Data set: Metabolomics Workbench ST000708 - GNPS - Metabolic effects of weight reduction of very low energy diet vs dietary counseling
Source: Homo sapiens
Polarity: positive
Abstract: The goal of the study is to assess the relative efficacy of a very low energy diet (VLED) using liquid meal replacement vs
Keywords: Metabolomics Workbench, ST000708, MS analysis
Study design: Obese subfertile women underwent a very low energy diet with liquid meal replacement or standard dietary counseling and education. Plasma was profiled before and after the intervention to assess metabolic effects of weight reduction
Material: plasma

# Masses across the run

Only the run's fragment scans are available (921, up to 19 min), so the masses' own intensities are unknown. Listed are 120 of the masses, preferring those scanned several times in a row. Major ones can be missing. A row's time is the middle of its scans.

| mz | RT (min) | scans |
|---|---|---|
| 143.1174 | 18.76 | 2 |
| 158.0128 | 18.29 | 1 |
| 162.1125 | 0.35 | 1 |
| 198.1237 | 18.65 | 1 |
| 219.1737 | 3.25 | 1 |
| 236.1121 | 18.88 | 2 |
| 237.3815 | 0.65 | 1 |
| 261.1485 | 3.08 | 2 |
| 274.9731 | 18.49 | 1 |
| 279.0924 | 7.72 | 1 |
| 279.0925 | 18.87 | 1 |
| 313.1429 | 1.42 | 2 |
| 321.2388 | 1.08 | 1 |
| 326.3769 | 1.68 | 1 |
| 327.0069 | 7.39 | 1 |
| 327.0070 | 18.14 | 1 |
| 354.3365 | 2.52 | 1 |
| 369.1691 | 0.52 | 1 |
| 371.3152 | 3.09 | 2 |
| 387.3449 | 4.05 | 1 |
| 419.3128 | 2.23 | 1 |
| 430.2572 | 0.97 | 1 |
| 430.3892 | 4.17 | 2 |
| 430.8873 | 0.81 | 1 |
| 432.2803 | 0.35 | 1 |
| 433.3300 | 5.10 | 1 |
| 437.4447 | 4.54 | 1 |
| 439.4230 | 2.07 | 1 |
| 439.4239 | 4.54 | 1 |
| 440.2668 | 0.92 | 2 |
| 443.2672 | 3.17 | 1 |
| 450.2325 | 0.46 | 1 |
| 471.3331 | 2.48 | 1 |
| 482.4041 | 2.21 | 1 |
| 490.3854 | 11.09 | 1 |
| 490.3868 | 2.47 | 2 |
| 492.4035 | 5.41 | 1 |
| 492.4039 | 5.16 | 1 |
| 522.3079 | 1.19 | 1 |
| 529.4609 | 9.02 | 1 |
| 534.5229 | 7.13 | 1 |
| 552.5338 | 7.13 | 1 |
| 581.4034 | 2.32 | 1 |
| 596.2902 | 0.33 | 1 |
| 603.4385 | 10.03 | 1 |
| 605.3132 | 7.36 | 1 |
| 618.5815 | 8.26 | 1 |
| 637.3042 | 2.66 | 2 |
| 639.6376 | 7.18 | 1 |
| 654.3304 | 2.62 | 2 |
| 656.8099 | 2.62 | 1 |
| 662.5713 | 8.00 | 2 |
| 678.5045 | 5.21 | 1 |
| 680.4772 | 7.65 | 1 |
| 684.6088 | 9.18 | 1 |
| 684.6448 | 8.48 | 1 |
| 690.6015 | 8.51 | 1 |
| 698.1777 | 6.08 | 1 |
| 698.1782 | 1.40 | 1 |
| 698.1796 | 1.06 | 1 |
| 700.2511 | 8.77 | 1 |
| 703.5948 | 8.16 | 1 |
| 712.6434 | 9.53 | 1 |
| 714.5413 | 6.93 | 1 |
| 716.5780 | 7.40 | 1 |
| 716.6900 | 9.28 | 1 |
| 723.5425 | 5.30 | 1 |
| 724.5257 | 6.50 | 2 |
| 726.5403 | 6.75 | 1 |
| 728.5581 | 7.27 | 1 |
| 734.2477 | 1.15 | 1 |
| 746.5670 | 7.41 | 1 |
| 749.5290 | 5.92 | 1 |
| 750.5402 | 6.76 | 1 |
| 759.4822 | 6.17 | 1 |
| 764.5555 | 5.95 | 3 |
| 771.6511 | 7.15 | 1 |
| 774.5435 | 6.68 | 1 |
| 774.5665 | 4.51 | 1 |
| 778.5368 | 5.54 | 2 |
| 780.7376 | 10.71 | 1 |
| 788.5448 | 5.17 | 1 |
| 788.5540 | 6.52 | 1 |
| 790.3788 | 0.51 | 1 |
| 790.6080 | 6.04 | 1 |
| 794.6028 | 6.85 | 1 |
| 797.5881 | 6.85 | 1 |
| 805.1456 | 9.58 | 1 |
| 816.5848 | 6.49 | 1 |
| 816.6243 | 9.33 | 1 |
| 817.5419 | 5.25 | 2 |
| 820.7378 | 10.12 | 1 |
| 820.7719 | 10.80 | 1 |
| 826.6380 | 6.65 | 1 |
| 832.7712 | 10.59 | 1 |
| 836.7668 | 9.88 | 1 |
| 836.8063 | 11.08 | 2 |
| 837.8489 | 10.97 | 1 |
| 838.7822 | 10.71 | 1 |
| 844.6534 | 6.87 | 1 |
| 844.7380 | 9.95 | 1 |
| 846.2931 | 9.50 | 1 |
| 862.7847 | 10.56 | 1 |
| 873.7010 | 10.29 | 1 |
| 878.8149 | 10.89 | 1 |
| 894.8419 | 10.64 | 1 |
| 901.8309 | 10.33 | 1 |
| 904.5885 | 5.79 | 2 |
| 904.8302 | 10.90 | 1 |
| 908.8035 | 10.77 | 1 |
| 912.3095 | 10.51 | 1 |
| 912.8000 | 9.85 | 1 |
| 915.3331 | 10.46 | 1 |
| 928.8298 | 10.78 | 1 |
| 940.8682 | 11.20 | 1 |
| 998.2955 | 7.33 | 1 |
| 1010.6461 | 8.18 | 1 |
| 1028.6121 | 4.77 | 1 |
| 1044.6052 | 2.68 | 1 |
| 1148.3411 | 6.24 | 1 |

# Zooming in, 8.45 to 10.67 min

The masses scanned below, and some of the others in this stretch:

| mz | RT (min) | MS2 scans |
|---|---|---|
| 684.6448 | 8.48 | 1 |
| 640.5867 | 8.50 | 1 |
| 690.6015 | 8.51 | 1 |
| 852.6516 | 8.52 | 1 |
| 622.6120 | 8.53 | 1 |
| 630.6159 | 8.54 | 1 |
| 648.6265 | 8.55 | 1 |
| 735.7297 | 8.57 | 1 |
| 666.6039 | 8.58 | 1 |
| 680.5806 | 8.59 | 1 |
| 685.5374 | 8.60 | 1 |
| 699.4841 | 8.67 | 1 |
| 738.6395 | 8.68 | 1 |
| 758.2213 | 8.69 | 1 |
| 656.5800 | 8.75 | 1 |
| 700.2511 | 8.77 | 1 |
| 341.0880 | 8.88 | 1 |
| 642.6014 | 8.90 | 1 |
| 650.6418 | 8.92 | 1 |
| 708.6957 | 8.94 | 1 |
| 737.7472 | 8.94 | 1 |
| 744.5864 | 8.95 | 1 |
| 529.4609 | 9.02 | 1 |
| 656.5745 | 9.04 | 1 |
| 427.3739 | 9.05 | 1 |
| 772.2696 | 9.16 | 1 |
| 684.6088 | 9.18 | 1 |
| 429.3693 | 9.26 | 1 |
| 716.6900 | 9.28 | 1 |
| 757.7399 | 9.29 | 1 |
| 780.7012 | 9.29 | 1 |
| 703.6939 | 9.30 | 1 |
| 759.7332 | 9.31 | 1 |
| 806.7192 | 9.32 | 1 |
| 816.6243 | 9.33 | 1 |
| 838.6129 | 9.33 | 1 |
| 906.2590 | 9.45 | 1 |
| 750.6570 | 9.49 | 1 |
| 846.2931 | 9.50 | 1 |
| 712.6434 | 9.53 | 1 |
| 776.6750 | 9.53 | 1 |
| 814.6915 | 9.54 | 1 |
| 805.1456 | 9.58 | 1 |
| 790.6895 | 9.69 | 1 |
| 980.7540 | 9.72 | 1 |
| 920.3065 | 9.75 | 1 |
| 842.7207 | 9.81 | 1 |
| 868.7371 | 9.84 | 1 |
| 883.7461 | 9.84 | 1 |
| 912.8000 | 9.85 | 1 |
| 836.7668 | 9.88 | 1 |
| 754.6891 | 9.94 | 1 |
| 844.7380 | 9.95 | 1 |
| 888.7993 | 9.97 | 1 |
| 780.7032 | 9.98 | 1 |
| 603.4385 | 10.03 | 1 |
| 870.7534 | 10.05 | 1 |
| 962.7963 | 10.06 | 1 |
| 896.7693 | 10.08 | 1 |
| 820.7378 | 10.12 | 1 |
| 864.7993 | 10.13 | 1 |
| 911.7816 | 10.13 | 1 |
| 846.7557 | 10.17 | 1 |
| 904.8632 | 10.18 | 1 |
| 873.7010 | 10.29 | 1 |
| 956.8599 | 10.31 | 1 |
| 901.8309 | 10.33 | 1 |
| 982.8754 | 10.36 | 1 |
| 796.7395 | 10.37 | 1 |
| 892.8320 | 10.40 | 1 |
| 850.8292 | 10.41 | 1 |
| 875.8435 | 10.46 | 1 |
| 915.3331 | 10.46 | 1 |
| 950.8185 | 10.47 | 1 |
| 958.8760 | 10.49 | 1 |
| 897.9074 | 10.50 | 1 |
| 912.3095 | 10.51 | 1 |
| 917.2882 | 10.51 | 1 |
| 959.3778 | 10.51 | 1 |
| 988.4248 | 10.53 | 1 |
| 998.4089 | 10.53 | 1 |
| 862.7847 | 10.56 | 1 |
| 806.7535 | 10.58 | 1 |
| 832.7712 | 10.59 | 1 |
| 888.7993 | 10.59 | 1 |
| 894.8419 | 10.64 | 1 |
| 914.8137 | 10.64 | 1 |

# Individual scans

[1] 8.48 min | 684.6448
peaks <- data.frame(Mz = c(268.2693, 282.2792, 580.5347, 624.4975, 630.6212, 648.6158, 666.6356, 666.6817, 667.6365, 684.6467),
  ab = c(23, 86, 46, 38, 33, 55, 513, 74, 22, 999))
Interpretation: Likely inorganic or metal-containing ion.

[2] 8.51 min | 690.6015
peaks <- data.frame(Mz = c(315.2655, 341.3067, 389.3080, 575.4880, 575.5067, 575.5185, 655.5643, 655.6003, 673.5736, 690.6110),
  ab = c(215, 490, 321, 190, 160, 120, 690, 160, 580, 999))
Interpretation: Formula only (level 4): ion C43H80NO5+; adduct uncertain.
Peak formulas, by exact mass:
  673.5736: C43H77O5+ (loss of NH3)
  655.5643: C43H75O4+ (loss of H2O + NH3)
  575.5185: C41H67O+
  575.5067: C40H65NO+•
  575.4880: C36H65NO4+•

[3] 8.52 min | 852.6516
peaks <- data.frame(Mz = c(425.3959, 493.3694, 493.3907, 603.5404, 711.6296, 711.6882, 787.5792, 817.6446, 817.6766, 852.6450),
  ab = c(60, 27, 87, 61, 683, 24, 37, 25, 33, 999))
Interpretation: Ion formula probably C49H91NO8P+. A better scan would help confirm this.
Peak formulas, by exact mass:
  852.6450: C49H91NO8P+ precursor
  711.6296: C47H83O4+
  493.3907: C30H53O5+

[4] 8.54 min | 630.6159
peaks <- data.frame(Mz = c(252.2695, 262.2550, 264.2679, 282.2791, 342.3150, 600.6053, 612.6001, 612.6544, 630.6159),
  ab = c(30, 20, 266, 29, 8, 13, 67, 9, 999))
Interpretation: The ion is C42H80NO2+. Likely class: Sphingolipids.
Peak formulas, by exact mass:
  630.6159: C42H80NO2+ precursor
  600.6053: C41H78NO+ (loss of CH2O)
  282.2791: C18H36NO+
  264.2679: C18H34N+
  252.2695: C17H34N+

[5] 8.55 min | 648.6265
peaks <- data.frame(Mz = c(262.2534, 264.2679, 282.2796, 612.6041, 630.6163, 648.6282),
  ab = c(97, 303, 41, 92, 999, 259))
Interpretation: Level 3: Cer 42:2;O2 | C42H81NO3 | [M+H]+. Only the total of carbons and double bonds is known.
Peak formulas, by exact mass:
  648.6282: C42H82NO3+ precursor
  630.6163: C42H80NO2+ (loss of H2O)
  612.6041: C42H78NO+ (loss of 2 H2O)
  282.2796: C18H36NO+
  264.2679: C18H34N+
  262.2534: C18H32N+

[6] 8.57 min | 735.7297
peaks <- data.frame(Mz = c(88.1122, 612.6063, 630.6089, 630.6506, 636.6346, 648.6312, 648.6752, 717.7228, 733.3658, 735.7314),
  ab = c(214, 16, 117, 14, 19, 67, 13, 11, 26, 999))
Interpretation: Formula candidates: C47H95N2O3+ 0.24. By mass alone: 88.1122 C5H14N+.

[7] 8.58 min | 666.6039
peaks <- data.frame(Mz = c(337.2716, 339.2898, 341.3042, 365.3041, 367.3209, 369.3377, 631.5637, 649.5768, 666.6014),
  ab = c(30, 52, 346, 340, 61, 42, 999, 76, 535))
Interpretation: Lipid: DG 18:0_20:2 (C41H76O5, [M+NH4]+). Chain lengths come from the fragments; sn-positions and double-bond positions are open.
Peak formulas, by exact mass:
  666.6014: C41H80NO5+ precursor
  649.5768: C41H77O5+ (loss of NH3)
  631.5637: C41H75O4+ (loss of H2O + NH3)
  369.3377: C23H45O3+
  367.3209: C23H43O3+
  365.3041: C23H41O3+
  341.3042: C21H41O3+
  339.2898: C21H39O3+

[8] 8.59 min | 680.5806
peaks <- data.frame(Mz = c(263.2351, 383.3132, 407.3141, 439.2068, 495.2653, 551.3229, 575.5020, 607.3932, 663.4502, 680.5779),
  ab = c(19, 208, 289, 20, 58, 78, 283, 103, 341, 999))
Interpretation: triacylglycerol; TG 38:2; C41H74O6; [M+NH4]+.
Peak formulas, by exact mass:
  680.5779: C41H78NO6+ precursor
  575.5020: C37H67O4+
  407.3141: C25H43O4+
  383.3132: C23H43O4+
  263.2351: C18H31O+

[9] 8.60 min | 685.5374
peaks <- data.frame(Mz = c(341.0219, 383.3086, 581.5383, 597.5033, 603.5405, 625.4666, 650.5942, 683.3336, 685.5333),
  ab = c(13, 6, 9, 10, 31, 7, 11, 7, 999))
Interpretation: Comes out with scan 8, and the two masses fit one molecule, C41H74O6, as [M+NH4]+ there and [M+Na]+ here. So this ion is probably C41H74NaO6+.

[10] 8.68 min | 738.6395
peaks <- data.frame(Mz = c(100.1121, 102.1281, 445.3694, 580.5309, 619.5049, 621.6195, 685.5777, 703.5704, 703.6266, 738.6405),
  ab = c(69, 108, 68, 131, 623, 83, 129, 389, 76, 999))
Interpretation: By mass alone: 102.1281 C6H16N+, 100.1121 C6H14N+.

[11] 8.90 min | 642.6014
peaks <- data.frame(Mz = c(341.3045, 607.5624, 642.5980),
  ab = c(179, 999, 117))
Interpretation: Ion formula probably C39H80NO5+.
Peak formulas, by exact mass:
  642.5980: C39H80NO5+ precursor
  607.5624: C39H75O4+ (loss of H2O + NH3)
  341.3045: C21H41O3+

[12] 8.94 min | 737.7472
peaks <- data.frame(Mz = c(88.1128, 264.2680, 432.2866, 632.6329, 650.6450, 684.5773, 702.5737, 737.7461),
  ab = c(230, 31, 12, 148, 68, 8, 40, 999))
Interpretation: Formula candidates: C47H97N2O3+ 0.38. By mass alone: 88.1128 C5H14N+.

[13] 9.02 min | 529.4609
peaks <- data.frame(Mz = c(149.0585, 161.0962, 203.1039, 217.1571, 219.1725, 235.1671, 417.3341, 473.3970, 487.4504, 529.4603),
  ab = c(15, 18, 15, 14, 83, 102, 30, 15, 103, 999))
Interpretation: Ion formula probably C35H61O3+.

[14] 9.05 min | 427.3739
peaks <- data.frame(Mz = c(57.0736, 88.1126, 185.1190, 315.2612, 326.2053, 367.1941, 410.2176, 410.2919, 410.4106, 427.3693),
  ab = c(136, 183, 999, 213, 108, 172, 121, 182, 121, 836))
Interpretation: By mass alone: 88.1126 C5H14N+.

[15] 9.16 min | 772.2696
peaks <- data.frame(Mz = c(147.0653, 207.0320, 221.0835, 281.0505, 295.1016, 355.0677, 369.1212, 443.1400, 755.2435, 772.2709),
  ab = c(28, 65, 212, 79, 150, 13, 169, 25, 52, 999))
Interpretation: Likely siloxane background ion.

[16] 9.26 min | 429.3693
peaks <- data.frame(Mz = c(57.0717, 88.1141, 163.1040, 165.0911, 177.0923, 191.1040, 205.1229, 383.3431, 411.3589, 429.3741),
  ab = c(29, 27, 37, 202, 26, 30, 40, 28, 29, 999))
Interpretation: Ion formula probably C29H49O2+. A better scan would help confirm this.
Peak formulas, by exact mass:
  429.3741: C29H49O2+ precursor
  205.1229: C13H17O2+
  165.0911: C10H13O2+

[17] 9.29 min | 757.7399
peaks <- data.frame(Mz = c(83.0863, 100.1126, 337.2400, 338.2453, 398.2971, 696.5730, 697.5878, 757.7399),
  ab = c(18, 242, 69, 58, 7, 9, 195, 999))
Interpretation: By mass alone: 100.1126 C6H14N+, 83.0863 C6H11+.

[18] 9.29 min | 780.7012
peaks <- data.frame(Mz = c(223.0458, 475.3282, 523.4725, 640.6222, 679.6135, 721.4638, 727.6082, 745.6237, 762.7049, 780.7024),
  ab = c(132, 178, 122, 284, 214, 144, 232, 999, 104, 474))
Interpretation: Ion formula probably C48H94NO6+. A better scan would help confirm this.

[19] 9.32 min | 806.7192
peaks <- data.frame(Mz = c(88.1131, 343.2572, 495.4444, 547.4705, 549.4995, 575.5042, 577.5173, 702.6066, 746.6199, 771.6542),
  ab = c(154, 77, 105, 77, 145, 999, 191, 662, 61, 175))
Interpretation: Ion formula probably C50H96NO6+.

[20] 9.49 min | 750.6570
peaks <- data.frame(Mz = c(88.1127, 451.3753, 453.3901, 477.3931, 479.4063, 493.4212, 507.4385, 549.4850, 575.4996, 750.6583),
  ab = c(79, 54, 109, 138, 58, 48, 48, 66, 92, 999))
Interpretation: The ion is C46H88NO6+. Likely class: Glycerolipids.
Peak formulas, by exact mass:
  750.6583: C46H88NO6+ precursor
  575.4996: C37H67O4+
  549.4850: C35H65O4+
  507.4385: C32H59O4+
  479.4063: C30H55O4+
  477.3931: C30H53O4+
  451.3753: C28H51O4+

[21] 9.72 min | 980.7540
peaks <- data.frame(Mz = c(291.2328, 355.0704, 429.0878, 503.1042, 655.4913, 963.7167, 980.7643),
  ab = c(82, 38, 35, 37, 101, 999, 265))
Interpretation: Ion formula probably C58H103NNaO9+. Another ion of the same compound would help confirm this.

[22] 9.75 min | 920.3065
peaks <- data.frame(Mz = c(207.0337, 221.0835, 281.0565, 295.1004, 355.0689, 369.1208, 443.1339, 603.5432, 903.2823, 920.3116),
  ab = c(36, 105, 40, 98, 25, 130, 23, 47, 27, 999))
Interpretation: Likely siloxane background ion.

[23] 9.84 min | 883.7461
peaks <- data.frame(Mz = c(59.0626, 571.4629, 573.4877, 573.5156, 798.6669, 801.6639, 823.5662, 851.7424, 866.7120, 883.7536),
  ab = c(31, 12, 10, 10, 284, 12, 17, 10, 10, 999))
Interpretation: The ion is C55H99N2O6+. Another ion of the same compound would help confirm this.

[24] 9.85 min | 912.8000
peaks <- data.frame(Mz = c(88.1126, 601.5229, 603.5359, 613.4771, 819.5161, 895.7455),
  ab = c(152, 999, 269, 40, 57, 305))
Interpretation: The ion is C58H106NO6+. A better scan would help confirm this.

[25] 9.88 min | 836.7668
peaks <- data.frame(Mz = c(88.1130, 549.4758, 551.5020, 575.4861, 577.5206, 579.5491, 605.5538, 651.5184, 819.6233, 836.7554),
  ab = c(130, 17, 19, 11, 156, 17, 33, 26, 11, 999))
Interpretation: Likely formula C52H98O6 ([M+NH4]+, ion C52H102NO6+).

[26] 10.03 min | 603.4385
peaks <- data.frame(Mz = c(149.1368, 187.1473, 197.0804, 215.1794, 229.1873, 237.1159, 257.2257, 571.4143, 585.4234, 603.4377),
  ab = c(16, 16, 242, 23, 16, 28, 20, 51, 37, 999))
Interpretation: Ion formula probably C38H60NaO4+.
Peak formulas, by exact mass:
  603.4377: C38H60NaO4+ precursor
  571.4143: C37H56NaO3+ (loss of CH4O)
  257.2257: C19H29+
  215.1794: C16H23+
  197.0804: C10H13O4+
  187.1473: C14H19+

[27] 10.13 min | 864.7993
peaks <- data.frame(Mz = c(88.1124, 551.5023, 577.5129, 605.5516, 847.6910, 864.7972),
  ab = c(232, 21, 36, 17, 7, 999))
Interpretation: Ion formula probably C54H106NO6+.
Peak formulas, by exact mass:
  864.7972: C54H106NO6+ precursor
  605.5516: C39H73O4+
  551.5023: C35H67O4+

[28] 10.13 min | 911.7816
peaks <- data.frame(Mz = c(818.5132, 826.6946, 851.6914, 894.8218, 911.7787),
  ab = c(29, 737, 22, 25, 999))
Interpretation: Ion formula probably C57H103N2O6+. Another ion of the same compound would help confirm this.

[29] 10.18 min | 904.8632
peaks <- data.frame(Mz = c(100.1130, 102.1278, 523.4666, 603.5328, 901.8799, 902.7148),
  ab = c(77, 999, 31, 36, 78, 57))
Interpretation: By mass alone: 102.1278 C6H16N+, 100.1130 C6H14N+.

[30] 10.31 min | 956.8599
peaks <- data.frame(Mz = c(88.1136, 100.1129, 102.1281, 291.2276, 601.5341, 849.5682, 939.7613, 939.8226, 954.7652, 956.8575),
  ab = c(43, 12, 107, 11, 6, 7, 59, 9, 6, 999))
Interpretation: Ion formula probably C61H114NO6+. A better scan would help confirm this.

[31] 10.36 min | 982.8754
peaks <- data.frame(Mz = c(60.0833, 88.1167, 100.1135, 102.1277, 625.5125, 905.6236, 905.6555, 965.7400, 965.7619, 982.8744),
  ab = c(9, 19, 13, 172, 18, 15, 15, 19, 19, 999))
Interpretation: Ion formula probably C63H116NO6+. A better scan would help confirm this.

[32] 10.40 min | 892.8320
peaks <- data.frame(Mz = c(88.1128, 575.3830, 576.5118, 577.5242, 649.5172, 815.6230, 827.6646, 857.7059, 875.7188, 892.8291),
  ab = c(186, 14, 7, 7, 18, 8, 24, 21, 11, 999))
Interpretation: Ion formula probably C56H110NO6+. A better scan would help confirm this.

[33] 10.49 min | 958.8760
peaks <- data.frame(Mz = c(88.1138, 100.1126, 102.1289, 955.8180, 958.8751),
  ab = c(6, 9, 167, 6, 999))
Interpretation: Ion formula probably C61H116NO6+. A better scan would help confirm this.

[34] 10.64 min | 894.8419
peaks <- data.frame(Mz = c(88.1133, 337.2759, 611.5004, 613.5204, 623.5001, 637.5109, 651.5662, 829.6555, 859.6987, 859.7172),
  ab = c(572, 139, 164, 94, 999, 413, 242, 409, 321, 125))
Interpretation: Ion formula probably C56H112NO6+. A better scan would help confirm this.

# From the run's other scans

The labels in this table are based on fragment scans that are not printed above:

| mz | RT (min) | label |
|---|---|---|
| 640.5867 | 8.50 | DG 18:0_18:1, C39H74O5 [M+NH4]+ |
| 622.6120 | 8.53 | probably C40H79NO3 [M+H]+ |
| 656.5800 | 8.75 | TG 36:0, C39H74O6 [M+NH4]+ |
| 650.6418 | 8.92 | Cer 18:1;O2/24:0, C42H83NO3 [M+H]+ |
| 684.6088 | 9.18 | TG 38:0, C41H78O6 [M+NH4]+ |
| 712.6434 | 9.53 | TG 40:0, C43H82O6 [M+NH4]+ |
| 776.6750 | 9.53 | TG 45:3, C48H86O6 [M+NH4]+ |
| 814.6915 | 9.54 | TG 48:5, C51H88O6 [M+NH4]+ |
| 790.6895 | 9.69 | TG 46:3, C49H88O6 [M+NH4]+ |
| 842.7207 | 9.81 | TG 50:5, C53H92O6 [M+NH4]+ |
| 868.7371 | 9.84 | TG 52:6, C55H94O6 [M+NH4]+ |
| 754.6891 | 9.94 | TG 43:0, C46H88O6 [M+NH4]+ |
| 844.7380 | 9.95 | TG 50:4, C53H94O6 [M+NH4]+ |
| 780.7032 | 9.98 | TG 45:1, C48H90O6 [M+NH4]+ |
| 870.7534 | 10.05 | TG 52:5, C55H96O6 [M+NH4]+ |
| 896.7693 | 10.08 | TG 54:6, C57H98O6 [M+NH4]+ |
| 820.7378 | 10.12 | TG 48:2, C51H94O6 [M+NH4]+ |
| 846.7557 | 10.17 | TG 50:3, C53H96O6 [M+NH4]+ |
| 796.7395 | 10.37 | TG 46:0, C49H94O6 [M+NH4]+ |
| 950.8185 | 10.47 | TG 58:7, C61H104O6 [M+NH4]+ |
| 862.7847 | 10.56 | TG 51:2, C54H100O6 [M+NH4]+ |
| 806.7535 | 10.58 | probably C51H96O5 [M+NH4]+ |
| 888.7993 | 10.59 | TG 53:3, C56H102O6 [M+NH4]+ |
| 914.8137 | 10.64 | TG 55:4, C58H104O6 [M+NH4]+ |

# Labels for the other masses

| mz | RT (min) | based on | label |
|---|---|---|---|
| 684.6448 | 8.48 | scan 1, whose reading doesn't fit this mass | unlabelled |
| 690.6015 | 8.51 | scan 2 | C43H80NO5+ |
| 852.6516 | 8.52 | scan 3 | tentatively C49H91NO8P+ |
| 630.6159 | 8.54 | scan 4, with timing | probably [M+H-H2O]+ of the molecule that gives 648.6265 (Cer 42:2;O2) |
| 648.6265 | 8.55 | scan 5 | Cer 42:2;O2, C42H81NO3 [M+H]+ |
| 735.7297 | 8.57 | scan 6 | unlabelled |
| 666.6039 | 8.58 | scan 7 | DG 18:0_20:2, C41H76O5 [M+NH4]+ |
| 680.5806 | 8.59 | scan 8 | TG 38:2, C41H74O6 [M+NH4]+ |
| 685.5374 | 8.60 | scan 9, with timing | probably [M+Na]+ of the molecule that gives 680.5806 (TG 38:2) |
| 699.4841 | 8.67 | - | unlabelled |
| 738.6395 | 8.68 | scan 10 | unlabelled |
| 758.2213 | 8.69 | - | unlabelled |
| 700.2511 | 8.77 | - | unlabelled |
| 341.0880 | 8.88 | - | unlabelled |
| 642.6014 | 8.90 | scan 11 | tentatively C39H80NO5+ |
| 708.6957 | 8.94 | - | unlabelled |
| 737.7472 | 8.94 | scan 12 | unlabelled |
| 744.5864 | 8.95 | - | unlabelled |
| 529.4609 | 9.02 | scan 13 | tentatively C35H61O3+ |
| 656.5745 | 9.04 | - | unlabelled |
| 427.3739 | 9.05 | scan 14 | unlabelled |
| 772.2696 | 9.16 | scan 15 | probably a siloxane background ion |
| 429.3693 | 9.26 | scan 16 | tentatively C29H49O2+ |
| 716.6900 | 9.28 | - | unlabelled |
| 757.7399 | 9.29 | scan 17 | unlabelled |
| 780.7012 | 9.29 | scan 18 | tentatively C48H94NO6+ |
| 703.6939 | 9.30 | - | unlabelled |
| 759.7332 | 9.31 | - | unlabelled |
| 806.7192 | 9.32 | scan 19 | tentatively C50H96NO6+ |
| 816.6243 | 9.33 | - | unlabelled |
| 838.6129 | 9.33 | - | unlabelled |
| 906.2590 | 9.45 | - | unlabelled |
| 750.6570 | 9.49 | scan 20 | C46H88NO6+ |
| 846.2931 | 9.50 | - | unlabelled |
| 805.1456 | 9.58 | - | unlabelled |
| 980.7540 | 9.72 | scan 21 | tentatively C58H103NNaO9+ |
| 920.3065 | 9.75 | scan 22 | probably a siloxane background ion |
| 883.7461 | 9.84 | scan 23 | probably C55H99N2O6+ |
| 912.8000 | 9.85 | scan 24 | probably C58H106NO6+ |
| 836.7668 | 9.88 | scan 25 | probably C52H98O6 [M+NH4]+ |
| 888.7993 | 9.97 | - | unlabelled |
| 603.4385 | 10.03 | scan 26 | tentatively C38H60NaO4+ |
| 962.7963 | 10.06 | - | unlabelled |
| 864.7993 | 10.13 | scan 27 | tentatively C54H106NO6+ |
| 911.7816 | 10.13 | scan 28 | tentatively C57H103N2O6+ |
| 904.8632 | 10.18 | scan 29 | unlabelled |
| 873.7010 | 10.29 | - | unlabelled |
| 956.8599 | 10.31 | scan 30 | tentatively C61H114NO6+ |
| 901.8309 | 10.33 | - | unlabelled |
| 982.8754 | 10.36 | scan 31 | tentatively C63H116NO6+ |
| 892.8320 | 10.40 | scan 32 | tentatively C56H110NO6+ |
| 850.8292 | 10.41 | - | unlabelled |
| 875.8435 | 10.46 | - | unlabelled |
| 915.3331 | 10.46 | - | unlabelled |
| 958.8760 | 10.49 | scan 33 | tentatively C61H116NO6+ |
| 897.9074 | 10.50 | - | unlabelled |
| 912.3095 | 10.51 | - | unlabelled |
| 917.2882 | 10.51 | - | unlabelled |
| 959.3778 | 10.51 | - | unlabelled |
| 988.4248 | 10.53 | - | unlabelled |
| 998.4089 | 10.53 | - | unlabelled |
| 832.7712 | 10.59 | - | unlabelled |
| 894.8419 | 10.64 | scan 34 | tentatively C56H112NO6+ |

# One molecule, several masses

- At 8.55 min, 2 masses probably come from one molecule, Cer 42:2;O2 (C42H81NO3): 648.6265 [M+H]+ and 630.6159 [M+H-H2O]+.
- At 8.59 min, 2 masses probably come from one molecule, TG 38:2 (C41H74O6): 680.5806 [M+NH4]+ and 685.5374 [M+Na]+.